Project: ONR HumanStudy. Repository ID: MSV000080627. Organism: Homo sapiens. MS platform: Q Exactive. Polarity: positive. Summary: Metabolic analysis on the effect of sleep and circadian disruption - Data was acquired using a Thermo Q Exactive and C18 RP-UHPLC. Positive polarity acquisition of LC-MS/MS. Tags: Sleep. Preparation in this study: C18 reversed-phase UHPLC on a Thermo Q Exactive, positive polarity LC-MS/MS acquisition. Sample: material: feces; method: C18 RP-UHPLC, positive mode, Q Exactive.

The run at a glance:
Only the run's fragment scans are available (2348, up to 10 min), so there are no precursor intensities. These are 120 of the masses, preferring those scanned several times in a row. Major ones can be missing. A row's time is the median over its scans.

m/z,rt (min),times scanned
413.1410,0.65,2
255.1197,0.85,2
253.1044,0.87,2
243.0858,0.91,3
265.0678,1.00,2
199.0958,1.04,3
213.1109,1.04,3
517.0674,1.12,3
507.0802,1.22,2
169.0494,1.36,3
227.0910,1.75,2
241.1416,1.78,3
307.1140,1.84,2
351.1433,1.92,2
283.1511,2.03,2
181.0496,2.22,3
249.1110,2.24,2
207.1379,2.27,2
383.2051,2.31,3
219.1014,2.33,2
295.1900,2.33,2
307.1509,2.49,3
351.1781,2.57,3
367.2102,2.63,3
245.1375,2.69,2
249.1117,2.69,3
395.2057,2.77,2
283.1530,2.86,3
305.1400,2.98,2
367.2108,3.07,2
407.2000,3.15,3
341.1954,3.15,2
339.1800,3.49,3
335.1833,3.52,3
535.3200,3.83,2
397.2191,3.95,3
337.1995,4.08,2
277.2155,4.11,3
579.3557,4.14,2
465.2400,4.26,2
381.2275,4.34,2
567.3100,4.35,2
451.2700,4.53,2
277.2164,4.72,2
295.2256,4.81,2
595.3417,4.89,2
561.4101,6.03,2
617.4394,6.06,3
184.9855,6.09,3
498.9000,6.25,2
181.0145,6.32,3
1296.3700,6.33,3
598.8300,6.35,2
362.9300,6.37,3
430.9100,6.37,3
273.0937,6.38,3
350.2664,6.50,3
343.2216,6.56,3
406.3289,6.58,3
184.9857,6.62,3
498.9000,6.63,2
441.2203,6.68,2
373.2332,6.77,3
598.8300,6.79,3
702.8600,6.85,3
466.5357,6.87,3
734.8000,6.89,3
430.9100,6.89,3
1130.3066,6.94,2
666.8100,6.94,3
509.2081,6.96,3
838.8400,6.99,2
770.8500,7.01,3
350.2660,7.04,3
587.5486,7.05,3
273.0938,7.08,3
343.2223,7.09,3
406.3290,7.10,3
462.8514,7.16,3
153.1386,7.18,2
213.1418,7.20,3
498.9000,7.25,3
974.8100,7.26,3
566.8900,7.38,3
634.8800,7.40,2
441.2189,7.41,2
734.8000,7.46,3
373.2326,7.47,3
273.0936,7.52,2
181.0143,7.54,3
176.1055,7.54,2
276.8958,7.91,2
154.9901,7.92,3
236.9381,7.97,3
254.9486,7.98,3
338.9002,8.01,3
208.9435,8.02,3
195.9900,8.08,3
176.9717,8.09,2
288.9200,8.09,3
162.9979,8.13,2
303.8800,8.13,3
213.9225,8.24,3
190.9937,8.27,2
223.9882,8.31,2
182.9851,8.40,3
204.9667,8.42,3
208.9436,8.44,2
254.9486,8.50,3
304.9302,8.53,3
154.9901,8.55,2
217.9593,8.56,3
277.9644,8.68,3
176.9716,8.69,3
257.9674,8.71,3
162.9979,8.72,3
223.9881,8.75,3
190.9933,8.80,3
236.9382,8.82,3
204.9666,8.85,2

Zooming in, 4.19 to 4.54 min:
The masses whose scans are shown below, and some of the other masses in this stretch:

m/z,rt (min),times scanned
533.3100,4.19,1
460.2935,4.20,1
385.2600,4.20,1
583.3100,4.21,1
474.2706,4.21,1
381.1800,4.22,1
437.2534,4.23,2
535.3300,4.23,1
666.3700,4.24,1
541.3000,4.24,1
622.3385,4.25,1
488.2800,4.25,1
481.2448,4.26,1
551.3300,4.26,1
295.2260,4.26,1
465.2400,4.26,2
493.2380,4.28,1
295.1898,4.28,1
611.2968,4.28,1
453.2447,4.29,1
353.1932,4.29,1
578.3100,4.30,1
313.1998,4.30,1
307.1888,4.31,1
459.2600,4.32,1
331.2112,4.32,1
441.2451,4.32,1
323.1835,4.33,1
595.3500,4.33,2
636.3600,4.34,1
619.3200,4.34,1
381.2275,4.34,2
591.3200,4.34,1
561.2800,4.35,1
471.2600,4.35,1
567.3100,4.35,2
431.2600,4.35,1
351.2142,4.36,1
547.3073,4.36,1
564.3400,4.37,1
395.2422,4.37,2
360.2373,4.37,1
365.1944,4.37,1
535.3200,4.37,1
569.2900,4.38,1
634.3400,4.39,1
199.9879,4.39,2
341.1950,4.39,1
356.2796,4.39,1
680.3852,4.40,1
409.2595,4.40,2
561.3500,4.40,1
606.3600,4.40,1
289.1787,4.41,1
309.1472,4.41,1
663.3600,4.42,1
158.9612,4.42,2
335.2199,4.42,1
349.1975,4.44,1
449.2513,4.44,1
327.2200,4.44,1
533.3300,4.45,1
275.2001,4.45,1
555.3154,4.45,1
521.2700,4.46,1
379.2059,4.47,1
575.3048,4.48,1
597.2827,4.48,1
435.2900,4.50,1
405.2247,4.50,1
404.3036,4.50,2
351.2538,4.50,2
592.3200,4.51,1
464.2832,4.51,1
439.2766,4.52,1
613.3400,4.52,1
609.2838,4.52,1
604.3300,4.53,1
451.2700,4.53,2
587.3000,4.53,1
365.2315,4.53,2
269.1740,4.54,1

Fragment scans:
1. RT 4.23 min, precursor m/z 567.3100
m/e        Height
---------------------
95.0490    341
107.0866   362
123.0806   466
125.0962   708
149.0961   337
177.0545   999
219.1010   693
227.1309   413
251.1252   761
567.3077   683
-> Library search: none. No confident formula. Small ions: 107.0866 C8H11+.

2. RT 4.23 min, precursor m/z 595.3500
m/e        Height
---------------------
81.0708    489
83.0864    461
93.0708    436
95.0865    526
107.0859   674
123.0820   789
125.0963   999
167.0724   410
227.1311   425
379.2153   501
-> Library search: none. No confident formula. Small ions: 107.0859 C8H11+, 95.0865 C7H11+, 93.0708 C7H9+, 83.0864 C6H11+, 81.0708 C6H9+.

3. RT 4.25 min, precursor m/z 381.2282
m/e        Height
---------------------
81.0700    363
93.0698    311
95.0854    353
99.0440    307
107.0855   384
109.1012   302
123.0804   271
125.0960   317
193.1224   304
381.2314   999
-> Ion formula probably C21H33O6+. Confidence 0.64.
Peak formulas, by exact mass: 81.0700 C6H9+; 93.0698 C7H9+; 95.0854 C7H11+; 99.0440 C5H7O2+; 107.0855 C8H11+; 109.1012 C8H13+; 193.1224 C12H17O2+; 381.2314 precursor

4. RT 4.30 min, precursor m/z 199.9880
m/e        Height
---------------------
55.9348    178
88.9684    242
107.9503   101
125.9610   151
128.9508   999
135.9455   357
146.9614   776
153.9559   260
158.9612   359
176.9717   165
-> Likely inorganic or metal-containing ion. Confidence 0.80.

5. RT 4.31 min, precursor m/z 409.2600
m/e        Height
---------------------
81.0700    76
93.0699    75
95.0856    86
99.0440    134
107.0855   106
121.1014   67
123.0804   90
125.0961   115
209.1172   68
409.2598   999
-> C21H38NaO6+; most likely C21H38O6 as [M+Na]+. No structure assigned. This ion alone may not settle the call. Confidence 0.84.
Peak formulas, by exact mass: 81.0700 C6H9+; 93.0699 C7H9+; 95.0856 C7H11+; 99.0440 C5H7O2+; 107.0855 C8H11+; 209.1172 C12H17O3+; 409.2598 precursor

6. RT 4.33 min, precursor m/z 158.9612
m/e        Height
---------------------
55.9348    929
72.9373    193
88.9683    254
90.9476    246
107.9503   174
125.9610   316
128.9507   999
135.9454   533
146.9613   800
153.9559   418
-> Likely inorganic or metal-containing ion. Confidence 0.80.

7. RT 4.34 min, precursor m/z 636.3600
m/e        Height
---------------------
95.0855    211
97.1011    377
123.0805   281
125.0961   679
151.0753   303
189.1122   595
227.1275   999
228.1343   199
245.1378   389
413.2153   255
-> Ion formula probably C30H54NO13+.
Peak formulas, by exact mass: 95.0855 C7H11+; 97.1011 C7H13+; 151.0753 C9H11O2+; 189.1122 C9H17O4+; 227.1275 C12H19O4+; 245.1378 C12H21O5+; 413.2153 C21H33O8+

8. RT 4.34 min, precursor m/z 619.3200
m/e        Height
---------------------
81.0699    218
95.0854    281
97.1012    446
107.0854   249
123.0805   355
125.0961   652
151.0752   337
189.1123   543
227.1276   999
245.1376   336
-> Ion formula probably C32H47N2O10+. The call may need more than this one scan. Confidence 0.57.
Peak formulas, by exact mass: 81.0699 C6H9+; 95.0854 C7H11+; 97.1012 C7H13+; 107.0854 C8H11+; 151.0752 C9H11O2+; 189.1123 C9H17O4+; 227.1276 C12H19O4+; 245.1376 C12H21O5+
Ranked candidates for C16H23NO5 [2M+H]+: COC(=O)C1(C(O)C2C=CCCC2)NC(=O)C2CCOC21C: 0.27; CN1C(=O)C(CCO)C2(C)OC(=O)C12C(O)C1C=CCCC1: 0.03; none of these: 0.70

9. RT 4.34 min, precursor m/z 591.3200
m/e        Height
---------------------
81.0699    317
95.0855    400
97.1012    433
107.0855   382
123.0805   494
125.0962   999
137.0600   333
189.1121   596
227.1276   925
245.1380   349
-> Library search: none. Formula candidates: C25H51O15+ 0.22. Small ions: 97.1012 C7H13+.

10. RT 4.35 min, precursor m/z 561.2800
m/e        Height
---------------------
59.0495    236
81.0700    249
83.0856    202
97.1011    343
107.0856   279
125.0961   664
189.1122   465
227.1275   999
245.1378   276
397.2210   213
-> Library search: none. Formula candidates: C27H46O10P+ 0.11. Small ions: 97.1011 C7H13+, 83.0856 C6H11+, 59.0495 C3H7O+.

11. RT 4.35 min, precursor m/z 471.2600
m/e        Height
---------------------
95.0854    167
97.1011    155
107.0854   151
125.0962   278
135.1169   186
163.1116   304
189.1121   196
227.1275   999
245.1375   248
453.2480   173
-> C24H39O9+; most likely C24H38O9 as [M+H]+. No structure assigned. Confidence 0.83.
Peak formulas, by exact mass: 95.0854 C7H11+; 97.1011 C7H13+; 107.0854 C8H11+; 135.1169 C10H15+; 163.1116 C11H15O+; 189.1121 C9H17O4+; 227.1275 C12H19O4+; 245.1375 C12H21O5+; 453.2480 C24H37O8+

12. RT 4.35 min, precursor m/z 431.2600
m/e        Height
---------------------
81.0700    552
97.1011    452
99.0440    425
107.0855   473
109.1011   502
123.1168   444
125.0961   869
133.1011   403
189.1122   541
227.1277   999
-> Ion formula probably C22H39O8+. Confidence 0.83.
Peak formulas, by exact mass: 81.0700 C6H9+; 97.1011 C7H13+; 99.0440 C5H7O2+; 107.0855 C8H11+; 109.1011 C8H13+; 123.1168 C9H15+; 133.1011 C10H13+; 189.1122 C9H17O4+; 227.1277 C12H19O4+

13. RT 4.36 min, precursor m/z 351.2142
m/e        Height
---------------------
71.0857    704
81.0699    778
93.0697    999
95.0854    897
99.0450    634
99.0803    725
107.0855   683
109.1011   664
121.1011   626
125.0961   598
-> Ion formula probably C20H31O5+. This scan alone may not settle the call. Confidence 0.80.
Peak formulas, by exact mass: 71.0857 C5H11+; 81.0699 C6H9+; 93.0697 C7H9+; 95.0854 C7H11+; 99.0450 C5H7O2+; 99.0803 C6H11O+; 107.0855 C8H11+; 109.1011 C8H13+

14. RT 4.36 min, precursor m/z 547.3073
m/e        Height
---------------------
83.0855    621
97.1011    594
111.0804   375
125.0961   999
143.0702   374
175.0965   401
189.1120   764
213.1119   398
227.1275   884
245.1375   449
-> Ion formula probably C27H47O11+.
Peak formulas, by exact mass: 83.0855 C6H11+; 97.1011 C7H13+; 111.0804 C7H11O+; 143.0702 C7H11O3+; 175.0965 C8H15O4+; 189.1120 C9H17O4+; 213.1119 C11H17O4+; 227.1275 C12H19O4+; 245.1375 C12H21O5+

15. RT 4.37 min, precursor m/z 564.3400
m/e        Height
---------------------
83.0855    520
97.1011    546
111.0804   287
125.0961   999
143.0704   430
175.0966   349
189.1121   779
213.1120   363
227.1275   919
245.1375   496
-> Ion formula probably C27H50NO11+.
Peak formulas, by exact mass: 83.0855 C6H11+; 97.1011 C7H13+; 111.0804 C7H11O+; 143.0704 C7H11O3+; 175.0966 C8H15O4+; 189.1121 C9H17O4+; 213.1120 C11H17O4+; 227.1275 C12H19O4+; 245.1375 C12H21O5+

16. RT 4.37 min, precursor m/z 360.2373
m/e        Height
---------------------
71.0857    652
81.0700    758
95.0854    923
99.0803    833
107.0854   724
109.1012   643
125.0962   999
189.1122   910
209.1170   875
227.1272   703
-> A weak lead: FA 18:3;O4, C18H30O6, [M+NH4]+. Confidence 0.57.
Peak formulas, by exact mass: 71.0857 C5H11+; 81.0700 C6H9+; 95.0854 C7H11+; 99.0803 C6H11O+; 107.0854 C8H11+; 109.1012 C8H13+; 189.1122 C9H17O4+; 227.1272 C12H19O4+

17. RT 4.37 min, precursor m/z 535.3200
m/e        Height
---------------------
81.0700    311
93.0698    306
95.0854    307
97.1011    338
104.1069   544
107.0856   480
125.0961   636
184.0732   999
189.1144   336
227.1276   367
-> A weak lead: PC 18:2, C26H48NO8P, [M+H]+. What was isolated is the M+1 isotope of that ion. Confidence 0.58.

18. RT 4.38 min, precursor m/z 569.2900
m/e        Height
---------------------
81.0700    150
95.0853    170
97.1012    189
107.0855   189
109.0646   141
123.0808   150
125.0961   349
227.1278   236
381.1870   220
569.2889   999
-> Ion formula probably C27H46NaO11+.
Peak formulas, by exact mass: 81.0700 C6H9+; 95.0853 C7H11+; 97.1012 C7H13+; 107.0855 C8H11+; 109.0646 C7H9O+; 227.1278 C12H19O4+; 569.2889 precursor

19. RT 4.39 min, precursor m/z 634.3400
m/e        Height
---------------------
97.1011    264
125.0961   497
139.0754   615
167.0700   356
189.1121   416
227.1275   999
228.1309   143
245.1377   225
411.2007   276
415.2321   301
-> Ion formula probably C30H52NO13+. Confidence 0.69.
Peak formulas, by exact mass: 97.1011 C7H13+; 139.0754 C8H11O2+; 167.0700 C9H11O3+; 189.1121 C9H17O4+; 227.1275 C12H19O4+; 245.1377 C12H21O5+; 411.2007 C21H31O8+; 415.2321 C21H35O8+

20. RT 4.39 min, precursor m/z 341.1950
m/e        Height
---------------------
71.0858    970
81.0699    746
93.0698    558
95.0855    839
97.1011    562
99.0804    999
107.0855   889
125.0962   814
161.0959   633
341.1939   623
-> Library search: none. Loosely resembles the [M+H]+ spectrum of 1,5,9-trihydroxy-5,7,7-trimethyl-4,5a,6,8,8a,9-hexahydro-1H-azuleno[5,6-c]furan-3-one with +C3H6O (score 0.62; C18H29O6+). Formula candidates: C18H29O6+ 0.44. Small ions: 97.1011 C7H13+, 71.0858 C5H11+.

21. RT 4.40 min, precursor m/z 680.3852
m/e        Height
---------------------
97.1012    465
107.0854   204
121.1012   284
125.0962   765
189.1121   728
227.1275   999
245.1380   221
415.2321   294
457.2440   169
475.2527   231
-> Ion formula probably C32H58NO14+.
Peak formulas, by exact mass: 97.1012 C7H13+; 107.0854 C8H11+; 189.1121 C9H17O4+; 227.1275 C12H19O4+; 245.1380 C12H21O5+; 415.2321 C21H35O8+; 457.2440 C23H37O9+; 475.2527 C23H39O10+

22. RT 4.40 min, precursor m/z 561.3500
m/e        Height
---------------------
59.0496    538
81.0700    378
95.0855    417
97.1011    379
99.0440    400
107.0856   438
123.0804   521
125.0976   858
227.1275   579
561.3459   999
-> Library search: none. No confident formula. Small ions: 97.1011 C7H13+, 59.0496 C3H7O+.

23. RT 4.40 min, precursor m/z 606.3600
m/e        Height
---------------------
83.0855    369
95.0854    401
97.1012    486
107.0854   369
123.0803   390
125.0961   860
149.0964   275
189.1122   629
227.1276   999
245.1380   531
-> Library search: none. No confident formula. Small ions: 97.1012 C7H13+, 83.0855 C6H11+.

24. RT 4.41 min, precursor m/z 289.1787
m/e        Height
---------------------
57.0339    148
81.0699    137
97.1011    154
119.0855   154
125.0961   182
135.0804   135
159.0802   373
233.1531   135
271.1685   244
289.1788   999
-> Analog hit: FA 18:3;O2 | [M+H-H2O]+ | delta -4.0313 | -H4. Ion formula C18H25O3+. The scaffold is a hypothesis.
Peak formulas, by exact mass: 57.0339 C3H5O+; 81.0699 C6H9+; 97.1011 C7H13+; 119.0855 C9H11+; 159.0802 C11H11O+; 271.1685 C18H23O2+; 289.1788 precursor

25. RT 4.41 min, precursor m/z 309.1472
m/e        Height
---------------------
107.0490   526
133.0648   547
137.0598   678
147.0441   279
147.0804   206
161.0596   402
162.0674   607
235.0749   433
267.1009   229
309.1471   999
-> The ion is C20H21O3+. Confidence 0.98.
Peak formulas, by exact mass: 107.0490 C7H7O+; 133.0648 C9H9O+; 137.0598 C8H9O2+; 147.0441 C9H7O2+; 147.0804 C10H11O+; 161.0596 C10H9O2+; 235.0749 C16H11O2+; 267.1009 C17H15O3+; 309.1471 precursor

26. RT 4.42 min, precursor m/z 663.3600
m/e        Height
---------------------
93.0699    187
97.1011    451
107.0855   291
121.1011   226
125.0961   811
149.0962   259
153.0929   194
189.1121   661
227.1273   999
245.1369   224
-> C32H55O14+; most likely C32H54O14 as [M+H]+. No structure assigned. Confidence 0.87.
Peak formulas, by exact mass: 93.0699 C7H9+; 97.1011 C7H13+; 107.0855 C8H11+; 149.0962 C10H13O+; 189.1121 C9H17O4+; 227.1273 C12H19O4+; 245.1369 C12H21O5+

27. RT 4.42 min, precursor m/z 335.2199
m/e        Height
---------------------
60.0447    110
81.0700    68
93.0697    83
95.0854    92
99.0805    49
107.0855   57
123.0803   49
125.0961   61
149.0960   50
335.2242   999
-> C20H31O4+; most likely C20H30O4 as [M+H]+. No structure assigned. Confidence 0.85.
Peak formulas, by exact mass: 81.0700 C6H9+; 93.0697 C7H9+; 95.0854 C7H11+; 99.0805 C6H11O+; 107.0855 C8H11+; 149.0960 C10H13O+; 335.2242 precursor

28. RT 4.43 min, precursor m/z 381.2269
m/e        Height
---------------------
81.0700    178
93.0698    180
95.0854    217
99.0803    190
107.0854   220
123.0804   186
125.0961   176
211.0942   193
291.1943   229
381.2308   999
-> Ion formula probably C21H33O6+. Confidence 0.84.
Peak formulas, by exact mass: 81.0700 C6H9+; 93.0698 C7H9+; 95.0854 C7H11+; 99.0803 C6H11O+; 107.0854 C8H11+; 211.0942 C11H15O4+; 291.1943 C18H27O3+; 381.2308 precursor

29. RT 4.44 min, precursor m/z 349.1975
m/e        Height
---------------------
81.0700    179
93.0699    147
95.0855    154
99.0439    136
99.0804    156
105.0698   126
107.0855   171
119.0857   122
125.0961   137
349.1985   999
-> Ion formula probably C18H30NaO5+. This scan alone may not settle the call. Confidence 0.74.
Peak formulas, by exact mass: 81.0700 C6H9+; 93.0699 C7H9+; 95.0855 C7H11+; 99.0439 C5H7O2+; 99.0804 C6H11O+; 105.0698 C8H9+; 107.0855 C8H11+; 119.0857 C9H11+; 349.1985 precursor

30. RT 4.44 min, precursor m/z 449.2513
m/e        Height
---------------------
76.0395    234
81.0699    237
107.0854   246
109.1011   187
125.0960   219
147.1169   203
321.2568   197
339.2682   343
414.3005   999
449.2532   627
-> C23H38NaO7+; most likely C23H38O7 as [M+Na]+. No structure assigned. This scan alone may not settle the call. Confidence 0.73.
Peak formulas, by exact mass: 81.0699 C6H9+; 107.0854 C8H11+; 109.1011 C8H13+; 147.1169 C11H15+; 449.2532 precursor

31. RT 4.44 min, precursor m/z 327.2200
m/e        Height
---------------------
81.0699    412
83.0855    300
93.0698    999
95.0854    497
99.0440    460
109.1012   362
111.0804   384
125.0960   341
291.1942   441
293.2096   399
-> C18H31O5+; most likely C18H30O5 as [M+H]+. No structure assigned. This scan alone may not settle the call. Confidence 0.82.
Peak formulas, by exact mass: 81.0699 C6H9+; 83.0855 C6H11+; 93.0698 C7H9+; 95.0854 C7H11+; 99.0440 C5H7O2+; 109.1012 C8H13+; 111.0804 C7H11O+; 291.1942 C18H27O3+

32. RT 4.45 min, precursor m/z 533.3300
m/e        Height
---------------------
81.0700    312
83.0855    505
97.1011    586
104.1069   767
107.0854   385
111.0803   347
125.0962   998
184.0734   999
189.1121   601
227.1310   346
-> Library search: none. No confident formula. Small ions: 104.1069 C5H14NO+, 97.1011 C7H13+, 83.0855 C6H11+. Possible markers: 104.1069 (choline).

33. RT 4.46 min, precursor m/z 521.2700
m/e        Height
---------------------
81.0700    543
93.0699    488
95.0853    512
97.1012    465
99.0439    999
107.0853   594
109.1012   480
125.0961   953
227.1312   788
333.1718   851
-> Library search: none. No confident formula. Small ions: 97.1012 C7H13+, 81.0700 C6H9+.

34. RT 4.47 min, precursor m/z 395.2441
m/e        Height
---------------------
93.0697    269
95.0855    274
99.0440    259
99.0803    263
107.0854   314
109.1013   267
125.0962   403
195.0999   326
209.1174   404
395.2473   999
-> Ion formula probably C22H35O6+. This scan alone may not settle the call. Confidence 0.79.
Peak formulas, by exact mass: 93.0697 C7H9+; 95.0855 C7H11+; 99.0440 C5H7O2+; 99.0803 C6H11O+; 107.0854 C8H11+; 109.1013 C8H13+; 195.0999 C11H15O3+; 209.1174 C12H17O3+; 395.2473 precursor

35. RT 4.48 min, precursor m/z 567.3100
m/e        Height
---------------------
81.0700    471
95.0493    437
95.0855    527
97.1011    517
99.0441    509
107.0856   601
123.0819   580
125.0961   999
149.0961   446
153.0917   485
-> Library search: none. No confident formula. Small ions: 97.1011 C7H13+, 81.0700 C6H9+.

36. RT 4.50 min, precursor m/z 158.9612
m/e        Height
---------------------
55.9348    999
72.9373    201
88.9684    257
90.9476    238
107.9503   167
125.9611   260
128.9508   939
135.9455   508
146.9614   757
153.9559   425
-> Likely inorganic or metal-containing ion. Confidence 0.80.

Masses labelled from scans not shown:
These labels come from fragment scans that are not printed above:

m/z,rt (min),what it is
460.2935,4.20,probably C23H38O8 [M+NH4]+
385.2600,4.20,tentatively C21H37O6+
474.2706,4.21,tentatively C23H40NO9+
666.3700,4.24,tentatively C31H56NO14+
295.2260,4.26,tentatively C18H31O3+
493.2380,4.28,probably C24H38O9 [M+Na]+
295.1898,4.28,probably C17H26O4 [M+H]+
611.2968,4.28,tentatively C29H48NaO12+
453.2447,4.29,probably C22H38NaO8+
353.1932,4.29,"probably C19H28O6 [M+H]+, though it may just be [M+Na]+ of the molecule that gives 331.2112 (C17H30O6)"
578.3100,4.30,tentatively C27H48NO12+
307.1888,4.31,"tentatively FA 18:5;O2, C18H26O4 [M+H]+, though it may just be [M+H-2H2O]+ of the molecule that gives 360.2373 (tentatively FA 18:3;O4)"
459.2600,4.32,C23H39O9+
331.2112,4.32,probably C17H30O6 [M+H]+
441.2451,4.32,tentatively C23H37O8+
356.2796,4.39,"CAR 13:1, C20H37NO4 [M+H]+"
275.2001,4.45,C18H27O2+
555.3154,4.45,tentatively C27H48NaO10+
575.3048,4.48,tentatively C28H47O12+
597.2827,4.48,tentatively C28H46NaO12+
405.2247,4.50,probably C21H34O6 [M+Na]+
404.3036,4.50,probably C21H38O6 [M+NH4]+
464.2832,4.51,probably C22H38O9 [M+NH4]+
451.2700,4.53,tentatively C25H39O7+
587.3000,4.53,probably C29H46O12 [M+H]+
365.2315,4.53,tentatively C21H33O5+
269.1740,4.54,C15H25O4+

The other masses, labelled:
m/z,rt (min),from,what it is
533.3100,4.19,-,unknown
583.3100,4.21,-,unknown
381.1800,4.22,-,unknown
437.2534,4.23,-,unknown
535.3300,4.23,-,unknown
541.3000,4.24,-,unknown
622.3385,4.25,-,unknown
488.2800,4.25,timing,probably [M+NH4]+ of the molecule that gives 493.2380 (C24H38O9)
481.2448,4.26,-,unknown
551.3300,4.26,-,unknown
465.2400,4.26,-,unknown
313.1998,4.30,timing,probably [M+H-H2O]+ of the molecule that gives 331.2112 (C17H30O6)
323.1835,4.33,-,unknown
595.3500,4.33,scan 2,unknown
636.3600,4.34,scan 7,tentatively C30H54NO13+
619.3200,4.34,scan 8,tentatively C32H47N2O10+
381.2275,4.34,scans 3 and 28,tentatively C21H33O6+
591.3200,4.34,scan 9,unknown
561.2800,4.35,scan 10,unknown
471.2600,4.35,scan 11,probably C24H38O9 [M+H]+
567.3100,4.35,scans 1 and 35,unknown
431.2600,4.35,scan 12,tentatively C22H39O8+
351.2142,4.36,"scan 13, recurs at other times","tentatively C20H31O5+ (perhaps background, or a peak's tail)"
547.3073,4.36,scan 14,tentatively C27H47O11+
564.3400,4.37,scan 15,tentatively C27H50NO11+
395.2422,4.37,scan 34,tentatively C22H35O6+
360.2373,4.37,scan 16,"tentatively FA 18:3;O4, C18H30O6 [M+NH4]+"
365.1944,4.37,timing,probably [M+Na]+ of the molecule that gives 360.2373 (tentatively FA 18:3;O4)
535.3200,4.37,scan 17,perhaps an isotope peak of C26H49NO8P+
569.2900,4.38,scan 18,tentatively C27H46NaO11+
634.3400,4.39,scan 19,tentatively C30H52NO13+
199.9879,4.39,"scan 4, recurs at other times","probably an inorganic or metal-containing ion (perhaps background, or a peak's tail)"
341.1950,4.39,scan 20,unknown
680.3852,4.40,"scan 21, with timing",probably [M+NH4]+ of the molecule that gives 663.3600 (C32H54O14)
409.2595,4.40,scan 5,probably C21H38O6 [M+Na]+
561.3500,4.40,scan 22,unknown
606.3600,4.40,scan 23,unknown
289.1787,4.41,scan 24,C18H25O3+
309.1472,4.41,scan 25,C20H21O3+
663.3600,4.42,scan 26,probably C32H54O14 [M+H]+
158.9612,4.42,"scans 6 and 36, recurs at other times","probably an inorganic or metal-containing ion (perhaps background, or a peak's tail)"
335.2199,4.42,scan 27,probably C20H30O4 [M+H]+
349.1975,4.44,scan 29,tentatively C18H30NaO5+
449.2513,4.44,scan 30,probably C23H38O7 [M+Na]+
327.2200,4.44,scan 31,probably C18H30O5 [M+H]+
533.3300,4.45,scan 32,unknown
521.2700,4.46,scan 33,unknown
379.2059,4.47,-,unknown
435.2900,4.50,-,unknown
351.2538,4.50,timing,probably [M+H-2H2O]+ of the molecule that gives 404.3036 (C21H38O6)
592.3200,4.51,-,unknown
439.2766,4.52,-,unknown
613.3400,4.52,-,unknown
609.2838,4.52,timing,probably [M+Na]+ of the molecule that gives 587.3000 (C29H46O12)
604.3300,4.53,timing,probably [M+NH4]+ of the molecule that gives 587.3000 (C29H46O12)

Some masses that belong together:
- At 4.28 min, 2 masses probably come from one molecule, C24H38O9: 493.2380 [M+Na]+ and 488.2800 [M+NH4]+.
- At 4.32 min, 2 masses probably come from one molecule, C17H30O6: 331.2112 [M+H]+ and 313.1998 [M+H-H2O]+.
- At 4.37 min, 2 masses probably come from one molecule, tentatively FA 18:3;O4 (C18H30O6): 360.2373 [M+NH4]+ and 365.1944 [M+Na]+.
- At 4.42 min, 2 masses probably come from one molecule, C32H54O14: 663.3600 [M+H]+ and 680.3852 [M+NH4]+.
- At 4.50 min, 2 masses probably come from one molecule, C21H38O6: 404.3036 [M+NH4]+ and 351.2538 [M+H-2H2O]+.
- At 4.53 min, 3 masses probably come from one molecule, C29H46O12: 587.3000 [M+H]+, 609.2838 [M+Na]+ and 604.3300 [M+NH4]+.